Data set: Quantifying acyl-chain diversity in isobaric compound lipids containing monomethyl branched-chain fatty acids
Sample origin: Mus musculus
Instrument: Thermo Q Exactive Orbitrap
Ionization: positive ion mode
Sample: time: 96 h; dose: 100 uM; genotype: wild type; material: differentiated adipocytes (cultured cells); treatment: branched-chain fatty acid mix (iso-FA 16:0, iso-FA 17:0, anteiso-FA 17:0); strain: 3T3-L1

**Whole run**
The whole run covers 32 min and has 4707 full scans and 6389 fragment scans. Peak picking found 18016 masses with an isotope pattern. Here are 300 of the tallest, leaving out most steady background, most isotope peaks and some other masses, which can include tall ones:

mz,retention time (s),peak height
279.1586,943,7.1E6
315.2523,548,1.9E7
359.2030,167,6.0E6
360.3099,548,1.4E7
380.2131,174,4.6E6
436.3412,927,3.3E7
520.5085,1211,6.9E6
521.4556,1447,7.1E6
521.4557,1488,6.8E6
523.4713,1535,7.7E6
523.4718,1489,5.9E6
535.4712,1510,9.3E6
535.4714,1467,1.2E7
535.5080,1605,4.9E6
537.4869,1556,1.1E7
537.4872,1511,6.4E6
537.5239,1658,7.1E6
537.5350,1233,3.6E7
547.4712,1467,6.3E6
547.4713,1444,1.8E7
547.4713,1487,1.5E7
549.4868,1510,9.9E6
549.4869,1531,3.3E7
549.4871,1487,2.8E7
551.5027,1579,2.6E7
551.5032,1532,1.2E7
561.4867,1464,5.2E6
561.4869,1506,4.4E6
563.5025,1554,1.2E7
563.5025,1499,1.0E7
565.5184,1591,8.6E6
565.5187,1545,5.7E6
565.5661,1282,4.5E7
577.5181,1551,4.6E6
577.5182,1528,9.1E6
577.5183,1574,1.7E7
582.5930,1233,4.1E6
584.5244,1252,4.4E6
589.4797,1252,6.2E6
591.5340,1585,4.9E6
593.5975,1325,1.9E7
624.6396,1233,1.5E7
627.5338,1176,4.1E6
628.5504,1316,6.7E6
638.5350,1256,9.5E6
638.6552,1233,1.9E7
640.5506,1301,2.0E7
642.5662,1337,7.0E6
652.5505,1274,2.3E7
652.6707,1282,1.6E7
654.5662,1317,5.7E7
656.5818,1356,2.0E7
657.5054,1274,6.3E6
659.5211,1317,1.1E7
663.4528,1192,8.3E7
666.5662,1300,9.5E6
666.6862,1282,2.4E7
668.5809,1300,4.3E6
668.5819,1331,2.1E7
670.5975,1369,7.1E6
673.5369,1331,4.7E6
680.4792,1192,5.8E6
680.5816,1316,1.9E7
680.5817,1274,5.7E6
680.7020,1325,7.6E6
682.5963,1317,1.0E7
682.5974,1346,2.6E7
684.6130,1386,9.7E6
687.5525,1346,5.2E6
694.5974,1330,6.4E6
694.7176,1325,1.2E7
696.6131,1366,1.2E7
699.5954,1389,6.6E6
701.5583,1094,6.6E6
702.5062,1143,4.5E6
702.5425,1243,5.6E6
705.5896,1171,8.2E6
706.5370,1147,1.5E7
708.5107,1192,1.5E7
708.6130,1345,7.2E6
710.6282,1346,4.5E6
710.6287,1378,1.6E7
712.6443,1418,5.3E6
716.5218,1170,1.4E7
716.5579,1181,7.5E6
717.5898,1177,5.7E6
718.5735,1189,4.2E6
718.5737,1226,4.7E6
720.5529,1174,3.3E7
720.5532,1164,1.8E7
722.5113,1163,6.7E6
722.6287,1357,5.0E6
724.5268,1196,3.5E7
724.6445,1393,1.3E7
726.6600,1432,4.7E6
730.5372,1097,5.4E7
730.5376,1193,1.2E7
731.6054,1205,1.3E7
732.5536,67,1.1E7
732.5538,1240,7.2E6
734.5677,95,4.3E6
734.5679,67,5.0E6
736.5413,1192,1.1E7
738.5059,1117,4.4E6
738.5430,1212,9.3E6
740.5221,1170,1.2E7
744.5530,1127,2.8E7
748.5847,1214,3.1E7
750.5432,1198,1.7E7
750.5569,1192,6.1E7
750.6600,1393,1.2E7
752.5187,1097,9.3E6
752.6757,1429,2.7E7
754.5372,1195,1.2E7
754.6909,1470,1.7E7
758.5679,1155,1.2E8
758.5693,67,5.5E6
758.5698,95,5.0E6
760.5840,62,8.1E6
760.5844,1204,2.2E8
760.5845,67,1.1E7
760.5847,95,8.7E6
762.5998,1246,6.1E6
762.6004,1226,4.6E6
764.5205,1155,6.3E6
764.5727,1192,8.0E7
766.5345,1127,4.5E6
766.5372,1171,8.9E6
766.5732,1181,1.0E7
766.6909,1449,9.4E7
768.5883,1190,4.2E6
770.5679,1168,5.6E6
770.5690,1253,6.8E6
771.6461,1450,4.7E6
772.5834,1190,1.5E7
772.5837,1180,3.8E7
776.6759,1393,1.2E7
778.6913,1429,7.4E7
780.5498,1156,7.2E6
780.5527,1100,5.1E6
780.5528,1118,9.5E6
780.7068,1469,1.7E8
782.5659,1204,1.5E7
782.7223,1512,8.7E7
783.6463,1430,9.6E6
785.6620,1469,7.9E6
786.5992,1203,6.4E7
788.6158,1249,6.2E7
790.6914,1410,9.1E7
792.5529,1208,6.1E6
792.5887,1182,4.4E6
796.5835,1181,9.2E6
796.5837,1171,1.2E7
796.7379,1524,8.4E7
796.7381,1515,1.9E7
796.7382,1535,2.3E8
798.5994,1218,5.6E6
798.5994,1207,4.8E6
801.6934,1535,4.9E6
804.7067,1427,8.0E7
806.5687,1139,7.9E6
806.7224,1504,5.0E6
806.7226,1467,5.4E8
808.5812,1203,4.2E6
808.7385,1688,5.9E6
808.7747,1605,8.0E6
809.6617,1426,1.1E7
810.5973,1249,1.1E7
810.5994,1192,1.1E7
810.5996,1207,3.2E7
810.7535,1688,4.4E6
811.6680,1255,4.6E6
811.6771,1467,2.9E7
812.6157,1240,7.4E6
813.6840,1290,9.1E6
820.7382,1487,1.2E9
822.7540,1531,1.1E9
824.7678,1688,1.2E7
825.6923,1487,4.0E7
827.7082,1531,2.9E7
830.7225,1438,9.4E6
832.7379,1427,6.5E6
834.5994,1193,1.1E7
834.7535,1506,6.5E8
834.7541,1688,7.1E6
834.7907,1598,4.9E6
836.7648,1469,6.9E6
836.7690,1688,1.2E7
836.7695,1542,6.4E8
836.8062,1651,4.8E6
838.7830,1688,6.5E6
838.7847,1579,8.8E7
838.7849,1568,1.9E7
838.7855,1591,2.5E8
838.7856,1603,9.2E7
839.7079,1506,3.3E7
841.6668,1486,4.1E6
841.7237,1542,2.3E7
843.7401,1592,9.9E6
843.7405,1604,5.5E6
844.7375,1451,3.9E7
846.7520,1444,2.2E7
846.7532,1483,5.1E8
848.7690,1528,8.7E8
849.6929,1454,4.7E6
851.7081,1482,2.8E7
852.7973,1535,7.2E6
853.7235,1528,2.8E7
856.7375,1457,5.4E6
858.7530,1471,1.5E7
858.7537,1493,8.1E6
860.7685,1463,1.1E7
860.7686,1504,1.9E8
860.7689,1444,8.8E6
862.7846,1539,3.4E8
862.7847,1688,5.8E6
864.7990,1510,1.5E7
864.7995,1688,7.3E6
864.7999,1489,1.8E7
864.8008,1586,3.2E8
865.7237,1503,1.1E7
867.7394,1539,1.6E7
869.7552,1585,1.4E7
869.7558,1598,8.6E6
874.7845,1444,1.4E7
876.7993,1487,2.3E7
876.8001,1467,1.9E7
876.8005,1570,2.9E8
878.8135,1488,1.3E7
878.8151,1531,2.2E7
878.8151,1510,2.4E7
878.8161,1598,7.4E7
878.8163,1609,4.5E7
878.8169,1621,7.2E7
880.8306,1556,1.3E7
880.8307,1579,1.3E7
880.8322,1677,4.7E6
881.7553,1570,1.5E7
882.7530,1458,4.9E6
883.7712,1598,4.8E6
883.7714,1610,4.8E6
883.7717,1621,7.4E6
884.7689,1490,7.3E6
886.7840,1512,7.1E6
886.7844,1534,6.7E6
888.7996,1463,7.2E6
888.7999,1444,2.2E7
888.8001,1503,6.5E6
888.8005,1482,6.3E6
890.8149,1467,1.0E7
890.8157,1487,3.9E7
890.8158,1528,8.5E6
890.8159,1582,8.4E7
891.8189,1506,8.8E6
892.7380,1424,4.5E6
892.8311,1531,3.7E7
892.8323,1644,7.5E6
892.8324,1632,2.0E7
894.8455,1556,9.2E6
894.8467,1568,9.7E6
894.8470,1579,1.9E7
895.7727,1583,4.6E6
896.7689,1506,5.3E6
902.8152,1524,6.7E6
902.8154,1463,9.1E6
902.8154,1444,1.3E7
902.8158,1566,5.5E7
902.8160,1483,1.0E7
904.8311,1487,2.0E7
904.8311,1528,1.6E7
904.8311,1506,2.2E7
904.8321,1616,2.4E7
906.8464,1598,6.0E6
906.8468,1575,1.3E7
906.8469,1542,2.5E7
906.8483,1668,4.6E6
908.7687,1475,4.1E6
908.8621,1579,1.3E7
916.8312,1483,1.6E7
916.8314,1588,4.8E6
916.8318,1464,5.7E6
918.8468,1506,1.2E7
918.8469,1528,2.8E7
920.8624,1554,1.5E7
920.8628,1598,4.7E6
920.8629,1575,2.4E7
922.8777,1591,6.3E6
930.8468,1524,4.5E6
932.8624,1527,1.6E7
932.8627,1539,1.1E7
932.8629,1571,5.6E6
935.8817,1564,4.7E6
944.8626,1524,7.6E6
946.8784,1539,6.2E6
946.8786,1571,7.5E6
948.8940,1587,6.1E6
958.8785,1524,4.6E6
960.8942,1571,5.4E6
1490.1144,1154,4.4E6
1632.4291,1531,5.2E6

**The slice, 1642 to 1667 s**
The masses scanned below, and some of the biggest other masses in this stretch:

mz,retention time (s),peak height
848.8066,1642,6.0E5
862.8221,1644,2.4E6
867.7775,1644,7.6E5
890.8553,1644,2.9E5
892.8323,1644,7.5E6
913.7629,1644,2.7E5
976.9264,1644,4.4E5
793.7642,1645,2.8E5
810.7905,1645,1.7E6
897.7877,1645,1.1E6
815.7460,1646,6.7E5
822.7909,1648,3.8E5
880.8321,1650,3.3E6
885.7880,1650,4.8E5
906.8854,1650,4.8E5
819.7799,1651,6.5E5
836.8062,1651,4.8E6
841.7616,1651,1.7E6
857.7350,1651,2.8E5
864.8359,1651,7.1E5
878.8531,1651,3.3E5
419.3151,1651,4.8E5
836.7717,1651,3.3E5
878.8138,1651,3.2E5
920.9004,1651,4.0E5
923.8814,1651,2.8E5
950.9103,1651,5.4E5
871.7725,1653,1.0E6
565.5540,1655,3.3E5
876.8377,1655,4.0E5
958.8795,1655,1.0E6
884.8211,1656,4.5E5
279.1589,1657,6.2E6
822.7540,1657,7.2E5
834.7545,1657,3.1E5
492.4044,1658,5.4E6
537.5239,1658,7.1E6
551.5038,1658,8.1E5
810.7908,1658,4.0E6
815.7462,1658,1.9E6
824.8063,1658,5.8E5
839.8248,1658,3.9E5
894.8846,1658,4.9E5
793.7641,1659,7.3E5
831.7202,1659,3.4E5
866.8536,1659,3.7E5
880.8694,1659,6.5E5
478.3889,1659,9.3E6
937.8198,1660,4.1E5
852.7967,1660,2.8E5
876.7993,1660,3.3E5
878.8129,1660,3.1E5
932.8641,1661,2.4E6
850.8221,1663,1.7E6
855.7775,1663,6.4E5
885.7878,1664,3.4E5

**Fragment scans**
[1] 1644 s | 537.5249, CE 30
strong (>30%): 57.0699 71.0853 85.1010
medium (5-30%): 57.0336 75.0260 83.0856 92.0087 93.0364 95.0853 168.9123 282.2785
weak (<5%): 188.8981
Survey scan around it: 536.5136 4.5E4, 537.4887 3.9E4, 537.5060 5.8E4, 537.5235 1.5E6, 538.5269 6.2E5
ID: Fragments with one fitting formula: 95.0853 C7H11+, 85.1010 C6H13+, 83.0856 C6H11+, 71.0853 C5H11+, 57.0699 C4H9+, 57.0336 C3H5O+. Candidate ion formulas, none certain: C35H69O3+ 0.49. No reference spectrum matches.

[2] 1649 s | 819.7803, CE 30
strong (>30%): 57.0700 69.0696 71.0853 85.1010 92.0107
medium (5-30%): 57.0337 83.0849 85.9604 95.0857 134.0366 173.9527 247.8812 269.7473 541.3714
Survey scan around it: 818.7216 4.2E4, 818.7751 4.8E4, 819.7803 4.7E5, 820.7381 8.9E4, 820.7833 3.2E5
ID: Best ion formula, uncertain: C53H103O5+.
Fragment ions: 134.0366 = C8H6O2+•; 95.0857 = C7H11+; 85.1010 = C6H13+; 83.0849 = C6H11+; 71.0853 = C5H11+; 69.0696 = C5H9+; 57.0700 = C4H9+; 57.0337 = C3H5O+

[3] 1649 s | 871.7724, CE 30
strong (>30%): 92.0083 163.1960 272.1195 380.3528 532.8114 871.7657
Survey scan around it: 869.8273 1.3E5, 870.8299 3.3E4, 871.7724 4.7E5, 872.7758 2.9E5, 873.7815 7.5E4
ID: Best ion formula, uncertain: C54H104NaO6+. A better scan would help confirm this.

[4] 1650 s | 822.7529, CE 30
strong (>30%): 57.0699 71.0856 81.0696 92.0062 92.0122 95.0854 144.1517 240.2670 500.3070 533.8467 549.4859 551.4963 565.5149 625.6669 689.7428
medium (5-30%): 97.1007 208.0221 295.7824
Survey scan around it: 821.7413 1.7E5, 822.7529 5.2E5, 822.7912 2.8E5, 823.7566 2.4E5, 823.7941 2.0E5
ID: The ion is C51H100NO6+.

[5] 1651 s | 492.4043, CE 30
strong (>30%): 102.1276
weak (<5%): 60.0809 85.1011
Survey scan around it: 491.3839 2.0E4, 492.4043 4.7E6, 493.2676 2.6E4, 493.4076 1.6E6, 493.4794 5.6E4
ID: Best ion formula, uncertain: C30H54NO4+.

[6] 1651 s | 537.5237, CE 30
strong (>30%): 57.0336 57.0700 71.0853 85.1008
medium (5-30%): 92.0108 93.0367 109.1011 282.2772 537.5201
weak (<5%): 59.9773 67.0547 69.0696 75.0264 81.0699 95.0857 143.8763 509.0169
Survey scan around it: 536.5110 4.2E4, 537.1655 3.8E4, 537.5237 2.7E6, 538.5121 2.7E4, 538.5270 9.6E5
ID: Best ion formula, uncertain: C35H69O3+.
Fragment ions: 537.5201 = C35H69O3+ precursor; 109.1011 = C8H13+; 85.1008 = C6H13+; 71.0853 = C5H11+; 69.0696 = C5H9+; 57.0700 = C4H9+; 57.0336 = C3H5O+

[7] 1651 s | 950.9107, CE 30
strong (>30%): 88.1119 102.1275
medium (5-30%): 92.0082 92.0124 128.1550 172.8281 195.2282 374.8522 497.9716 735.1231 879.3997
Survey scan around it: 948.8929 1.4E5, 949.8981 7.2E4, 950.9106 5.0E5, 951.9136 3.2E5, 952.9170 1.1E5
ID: Fragments with one fitting formula: 102.1275 C6H16N+, 88.1119 C5H14N+. No formula scored well. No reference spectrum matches.

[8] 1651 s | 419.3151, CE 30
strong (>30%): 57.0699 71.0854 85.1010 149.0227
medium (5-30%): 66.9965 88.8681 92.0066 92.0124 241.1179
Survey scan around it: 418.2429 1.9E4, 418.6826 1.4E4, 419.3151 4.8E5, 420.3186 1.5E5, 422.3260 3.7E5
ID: Ion C26H43O4+, likely [M+H]+ of C26H42O4; structure open. Class: Benzene and substituted derivatives.
Fragment ions: 149.0227 = C8H5O3+; 85.1010 = C6H13+; 71.0854 = C5H11+; 57.0699 = C4H9+

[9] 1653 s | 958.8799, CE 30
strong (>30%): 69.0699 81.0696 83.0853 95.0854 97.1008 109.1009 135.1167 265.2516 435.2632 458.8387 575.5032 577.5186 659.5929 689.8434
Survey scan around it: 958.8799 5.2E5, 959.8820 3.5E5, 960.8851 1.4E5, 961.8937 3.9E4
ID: The ion is C61H116NO6+. Class: Glycerolipids.
Fragment ions: 577.5186 = C37H69O4+; 575.5032 = C37H67O4+; 265.2516 = C18H33O+; 135.1167 = C10H15+; 109.1009 = C8H13+; 97.1008 = C7H13+; 95.0854 = C7H11+; 83.0853 = C6H11+; 81.0696 = C6H9+; 69.0699 = C5H9+

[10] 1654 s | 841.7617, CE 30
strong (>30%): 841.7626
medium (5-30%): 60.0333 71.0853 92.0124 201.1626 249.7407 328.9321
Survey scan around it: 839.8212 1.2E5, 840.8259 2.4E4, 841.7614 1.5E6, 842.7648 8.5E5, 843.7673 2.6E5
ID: Comes out with scan 2, and together they fit one molecule, C53H102O5, as [M+H]+ there and [M+Na]+ here. That would make the ion C53H102NaO5+.

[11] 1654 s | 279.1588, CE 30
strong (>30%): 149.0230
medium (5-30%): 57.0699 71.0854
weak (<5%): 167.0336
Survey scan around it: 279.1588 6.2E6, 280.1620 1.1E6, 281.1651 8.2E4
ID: Tentatively MEHP, CCCCC(CC)COC(=O)c1ccccc1C(=O)O (C16H22O4, [M+H]+). Class: Benzene and substituted derivatives.
Chance of each structure for C16H22O4 [M+H]+: MEHP, CCCCC(CC)COC(=O)c1ccccc1C(=O)O: 0.67; Octyl hydrogen phthalate, CCCCCCCCOC(=O)c1ccccc1C(=O)O: 0.04; not listed: 0.29
Fragment ions: 167.0336 = C8H7O4+; 149.0230 = C8H5O3+; 71.0854 = C5H11+; 57.0699 = C4H9+

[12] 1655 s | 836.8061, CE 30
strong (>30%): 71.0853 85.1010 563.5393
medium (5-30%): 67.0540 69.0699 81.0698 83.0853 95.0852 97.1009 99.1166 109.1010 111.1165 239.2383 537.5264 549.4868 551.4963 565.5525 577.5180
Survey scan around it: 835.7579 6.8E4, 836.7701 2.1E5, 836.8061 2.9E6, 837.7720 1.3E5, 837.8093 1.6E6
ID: Ion C53H106NO5+, likely [M+NH4]+ of C53H102O5; structure open. Class: Glycerolipids.
Fragment ions: 565.5525 = C37H73O3+; 563.5393 = C37H71O3+; 111.1165 = C8H15+; 109.1010 = C8H13+; 99.1166 = C7H15+; 97.1009 = C7H13+; 95.0852 = C7H11+; 85.1010 = C6H13+; 83.0853 = C6H11+; 81.0698 = C6H9+; 71.0853 = C5H11+; 69.0699 = C5H9+; 67.0540 = C5H7+

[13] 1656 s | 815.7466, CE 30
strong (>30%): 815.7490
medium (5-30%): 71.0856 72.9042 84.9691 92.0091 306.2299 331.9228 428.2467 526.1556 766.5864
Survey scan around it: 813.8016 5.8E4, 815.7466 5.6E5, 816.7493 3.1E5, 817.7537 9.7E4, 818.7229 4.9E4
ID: Best ion formula, uncertain: C51H100NaO5+. This ion alone may not settle the call.

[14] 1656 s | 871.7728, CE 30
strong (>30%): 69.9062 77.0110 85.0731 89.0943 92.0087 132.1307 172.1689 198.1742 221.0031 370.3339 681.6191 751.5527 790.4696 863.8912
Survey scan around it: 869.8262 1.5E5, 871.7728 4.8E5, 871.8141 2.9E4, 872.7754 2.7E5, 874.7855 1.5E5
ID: Best ion formula, uncertain: C54H104NaO6+. A better scan would help confirm this. Much of the strong signal is not assigned to this ion.

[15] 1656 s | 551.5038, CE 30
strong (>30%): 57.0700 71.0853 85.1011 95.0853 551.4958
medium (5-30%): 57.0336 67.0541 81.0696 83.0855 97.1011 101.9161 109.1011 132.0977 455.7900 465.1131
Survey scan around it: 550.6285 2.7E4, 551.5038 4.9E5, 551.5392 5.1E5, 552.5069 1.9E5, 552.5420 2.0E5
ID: Best ion formula, uncertain: C35H67O4+. The spectrum may be mixed.
Fragment ions: 551.4958 = C35H67O4+ precursor; 109.1011 = C8H13+; 97.1011 = C7H13+; 95.0853 = C7H11+; 85.1011 = C6H13+; 83.0855 = C6H11+; 81.0696 = C6H9+; 71.0853 = C5H11+; 67.0541 = C5H7+; 57.0700 = C4H9+; 57.0336 = C3H5O+

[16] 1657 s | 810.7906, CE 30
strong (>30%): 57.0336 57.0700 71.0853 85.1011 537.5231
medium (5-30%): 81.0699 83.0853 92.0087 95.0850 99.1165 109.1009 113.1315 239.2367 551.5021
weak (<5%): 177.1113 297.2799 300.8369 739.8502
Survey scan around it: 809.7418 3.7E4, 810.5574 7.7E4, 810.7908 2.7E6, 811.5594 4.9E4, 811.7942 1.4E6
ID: Elutes with scan 13, and the two masses fit one molecule, C51H100O5, as [M+Na]+ there and [M+NH4]+ here. The ion is then C51H104NO5+.
Fragment ions: 537.5231 = C35H69O3+; 239.2367 = C16H31O+; 113.1315 = C8H17+; 109.1009 = C8H13+; 99.1165 = C7H15+; 95.0850 = C7H11+; 85.1011 = C6H13+; 83.0853 = C6H11+; 81.0699 = C6H9+; 71.0853 = C5H11+; 57.0700 = C4H9+; 57.0336 = C3H5O+

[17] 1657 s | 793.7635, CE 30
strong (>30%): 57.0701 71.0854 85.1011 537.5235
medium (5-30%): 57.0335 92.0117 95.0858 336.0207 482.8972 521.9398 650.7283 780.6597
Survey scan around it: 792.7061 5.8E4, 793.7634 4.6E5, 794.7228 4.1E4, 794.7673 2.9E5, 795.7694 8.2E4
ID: Comes out with scan 16, and together they fit one molecule, C51H100O5, as [M+NH4]+ there and [M+H]+ here. That would make the ion C51H101O5+.
Fragment ions: 537.5235 = C35H69O3+; 95.0858 = C7H11+; 85.1011 = C6H13+; 71.0854 = C5H11+; 57.0701 = C4H9+; 57.0335 = C3H5O+

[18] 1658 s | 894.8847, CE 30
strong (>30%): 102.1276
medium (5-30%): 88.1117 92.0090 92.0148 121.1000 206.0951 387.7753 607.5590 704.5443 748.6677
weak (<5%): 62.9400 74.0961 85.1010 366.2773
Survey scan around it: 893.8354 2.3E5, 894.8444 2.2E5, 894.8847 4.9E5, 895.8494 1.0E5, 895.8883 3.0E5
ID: Fragments with one fitting formula: 102.1276 C6H16N+, 88.1117 C5H14N+. No formula scored well. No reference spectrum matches.

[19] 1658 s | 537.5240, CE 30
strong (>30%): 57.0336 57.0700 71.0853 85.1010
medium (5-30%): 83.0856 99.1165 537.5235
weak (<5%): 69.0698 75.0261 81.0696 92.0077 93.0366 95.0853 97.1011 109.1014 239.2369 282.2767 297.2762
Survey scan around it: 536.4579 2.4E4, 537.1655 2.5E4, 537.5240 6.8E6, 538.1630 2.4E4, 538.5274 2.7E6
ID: Elutes with scan 16, which has this ion among its fragments, so it may be a piece formed before the scan. From this scan alone: Best ion formula, uncertain: C35H69O3+.
Fragment ions: 537.5235 = C35H69O3+ precursor; 99.1165 = C7H15+; 97.1011 = C7H13+; 85.1010 = C6H13+; 83.0856 = C6H11+; 71.0853 = C5H11+; 69.0698 = C5H9+; 57.0700 = C4H9+; 57.0336 = C3H5O+

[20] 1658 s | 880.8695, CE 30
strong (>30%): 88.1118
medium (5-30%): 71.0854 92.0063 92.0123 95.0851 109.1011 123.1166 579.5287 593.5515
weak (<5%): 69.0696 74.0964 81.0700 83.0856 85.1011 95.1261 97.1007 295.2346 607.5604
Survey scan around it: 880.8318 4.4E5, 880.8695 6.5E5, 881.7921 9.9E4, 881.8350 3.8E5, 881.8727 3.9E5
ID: Best ion formula, uncertain: C56H114NO5+.
Fragment ions: 123.1166 = C9H15+; 109.1011 = C8H13+; 95.0851 = C7H11+; 85.1011 = C6H13+; 71.0854 = C5H11+

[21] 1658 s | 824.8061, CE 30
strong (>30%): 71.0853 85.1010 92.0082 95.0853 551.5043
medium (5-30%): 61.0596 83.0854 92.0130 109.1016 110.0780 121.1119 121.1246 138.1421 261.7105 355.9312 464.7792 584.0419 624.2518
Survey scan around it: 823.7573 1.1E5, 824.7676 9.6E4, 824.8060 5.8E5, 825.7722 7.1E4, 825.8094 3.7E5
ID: Best ion formula, uncertain: C52H106NO5+.

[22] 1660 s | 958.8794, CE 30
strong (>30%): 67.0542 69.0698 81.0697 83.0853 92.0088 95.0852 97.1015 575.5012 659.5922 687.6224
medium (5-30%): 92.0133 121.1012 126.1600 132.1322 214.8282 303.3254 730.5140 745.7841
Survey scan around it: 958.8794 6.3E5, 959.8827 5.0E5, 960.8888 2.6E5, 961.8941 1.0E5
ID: The ion is C61H116NO6+.

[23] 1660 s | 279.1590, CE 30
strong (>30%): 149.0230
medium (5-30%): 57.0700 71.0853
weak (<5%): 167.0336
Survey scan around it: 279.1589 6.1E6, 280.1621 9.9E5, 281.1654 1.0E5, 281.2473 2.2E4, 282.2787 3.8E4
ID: Tentatively MEHP, CCCCC(CC)COC(=O)c1ccccc1C(=O)O (C16H22O4, [M+H]+). Class: Benzene and substituted derivatives.
Chance of each structure for C16H22O4 [M+H]+: MEHP, CCCCC(CC)COC(=O)c1ccccc1C(=O)O: 0.66; Octyl hydrogen phthalate, CCCCCCCCOC(=O)c1ccccc1C(=O)O: 0.04; not listed: 0.30
Fragment ions: 149.0230 = C8H5O3+; 71.0853 = C5H11+; 57.0700 = C4H9+

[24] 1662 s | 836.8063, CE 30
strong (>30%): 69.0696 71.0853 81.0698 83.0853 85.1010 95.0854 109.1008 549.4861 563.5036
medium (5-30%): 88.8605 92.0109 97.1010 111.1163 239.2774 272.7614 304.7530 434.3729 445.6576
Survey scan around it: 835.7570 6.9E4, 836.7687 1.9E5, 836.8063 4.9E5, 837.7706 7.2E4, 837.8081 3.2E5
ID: Best ion formula, uncertain: C53H106NO5+.
Fragment ions: 111.1163 = C8H15+; 109.1008 = C8H13+; 97.1010 = C7H13+; 95.0854 = C7H11+; 85.1010 = C6H13+; 83.0853 = C6H11+; 81.0698 = C6H9+; 71.0853 = C5H11+; 69.0696 = C5H9+

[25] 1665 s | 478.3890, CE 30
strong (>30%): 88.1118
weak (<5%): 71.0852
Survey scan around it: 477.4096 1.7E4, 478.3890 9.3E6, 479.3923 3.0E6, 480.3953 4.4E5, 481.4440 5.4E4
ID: Best ion formula, uncertain: C29H52NO4+.
Fragment ions: 88.1118 = C5H14N+

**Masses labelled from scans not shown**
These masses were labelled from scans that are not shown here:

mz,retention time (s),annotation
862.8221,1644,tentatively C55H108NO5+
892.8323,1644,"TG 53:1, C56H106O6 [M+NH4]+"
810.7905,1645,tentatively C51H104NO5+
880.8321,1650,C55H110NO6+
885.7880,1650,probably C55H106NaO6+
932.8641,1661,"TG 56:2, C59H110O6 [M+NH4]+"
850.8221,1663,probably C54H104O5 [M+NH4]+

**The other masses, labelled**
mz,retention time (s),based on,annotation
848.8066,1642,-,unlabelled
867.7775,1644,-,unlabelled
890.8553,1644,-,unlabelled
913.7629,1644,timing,probably [M+K]+ of the molecule that gives 892.8323 (TG 53:1)
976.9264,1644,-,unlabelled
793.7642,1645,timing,probably [M+H]+ of the molecule that gives 810.7905 (tentatively C51H100O5)
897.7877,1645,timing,probably [M+Na]+ of the molecule that gives 892.8323 (TG 53:1)
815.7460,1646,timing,probably [M+Na]+ of the molecule that gives 810.7905 (tentatively C51H100O5)
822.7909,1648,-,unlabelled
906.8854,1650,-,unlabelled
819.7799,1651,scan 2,tentatively C53H103O5+
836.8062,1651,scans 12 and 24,probably C53H102O5 [M+NH4]+
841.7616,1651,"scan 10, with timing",probably [M+Na]+ of the molecule that gives 836.8062 (C53H102O5)
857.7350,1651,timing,probably [M+K]+ of the molecule that gives 836.8062 (C53H102O5)
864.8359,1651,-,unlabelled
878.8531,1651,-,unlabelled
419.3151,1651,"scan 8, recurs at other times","probably C26H42O4 [M+H]+ (perhaps background, or a peak's tail)"
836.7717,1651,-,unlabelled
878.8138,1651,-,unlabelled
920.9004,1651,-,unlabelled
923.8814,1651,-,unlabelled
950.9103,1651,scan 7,unlabelled
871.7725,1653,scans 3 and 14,tentatively C54H104NaO6+
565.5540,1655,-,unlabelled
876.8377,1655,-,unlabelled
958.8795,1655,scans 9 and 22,C61H116NO6+
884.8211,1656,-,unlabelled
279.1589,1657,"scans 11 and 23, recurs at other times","tentatively MEHP, C16H22O4 [M+H]+, usually a lab contaminant (perhaps background, or a peak's tail)"
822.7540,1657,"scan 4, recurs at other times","probably C51H100NO6+ (perhaps background, or a peak's tail)"
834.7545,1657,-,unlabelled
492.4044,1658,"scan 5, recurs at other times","tentatively C30H54NO4+ (perhaps background, or a peak's tail)"
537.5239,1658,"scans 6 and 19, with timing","C35H69O3+, probably an in-source fragment of the molecule that gives 810.7908 (C51H100O5)"
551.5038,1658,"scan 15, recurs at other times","tentatively C35H67O4+ (the spectrum may be mixed) (perhaps background, or a peak's tail)"
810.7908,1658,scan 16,probably C51H100O5 [M+NH4]+
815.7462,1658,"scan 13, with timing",probably [M+Na]+ of the molecule that gives 810.7908 (C51H100O5)
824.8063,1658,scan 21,tentatively C52H106NO5+
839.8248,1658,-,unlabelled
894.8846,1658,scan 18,unlabelled
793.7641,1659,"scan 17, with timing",probably [M+H]+ of the molecule that gives 810.7908 (C51H100O5)
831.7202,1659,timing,probably [M+K]+ of the molecule that gives 810.7908 (C51H100O5)
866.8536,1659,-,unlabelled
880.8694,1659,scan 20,tentatively C56H114NO5+
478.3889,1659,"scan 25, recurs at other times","tentatively C29H52NO4+ (perhaps background, or a peak's tail)"
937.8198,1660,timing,probably [M+Na]+ of the molecule that gives 932.8641 (TG 56:2)
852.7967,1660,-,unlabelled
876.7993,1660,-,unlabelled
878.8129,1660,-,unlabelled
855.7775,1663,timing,probably [M+Na]+ of the molecule that gives 850.8221 (C54H104O5)
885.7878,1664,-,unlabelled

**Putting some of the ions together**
- At 1644 s, 3 masses probably come from one molecule, TG 53:1 (C56H106O6): 892.8323 [M+NH4]+, 897.7877 [M+Na]+ and 913.7629 [M+K]+.
- At 1645 s, 3 masses probably come from one molecule, C51H100O5: 810.7905 [M+NH4]+, 793.7642 [M+H]+ and 815.7460 [M+Na]+.
- At 1651 s, 3 masses probably come from one molecule, C53H102O5: 836.8062 [M+NH4]+, 841.7616 [M+Na]+ and 857.7350 [M+K]+.
- At 1658 s, 5 masses probably come from one molecule, C51H100O5: 810.7908 [M+NH4]+, 793.7641 [M+H]+, 815.7462 [M+Na]+, 831.7202 [M+K]+ and 537.5239 fragment.
- At 1661 s, 2 masses probably come from one molecule, TG 56:2 (C59H110O6): 932.8641 [M+NH4]+ and 937.8198 [M+Na]+.
- At 1663 s, 2 masses probably come from one molecule, C54H104O5: 850.8221 [M+NH4]+ and 855.7775 [M+Na]+.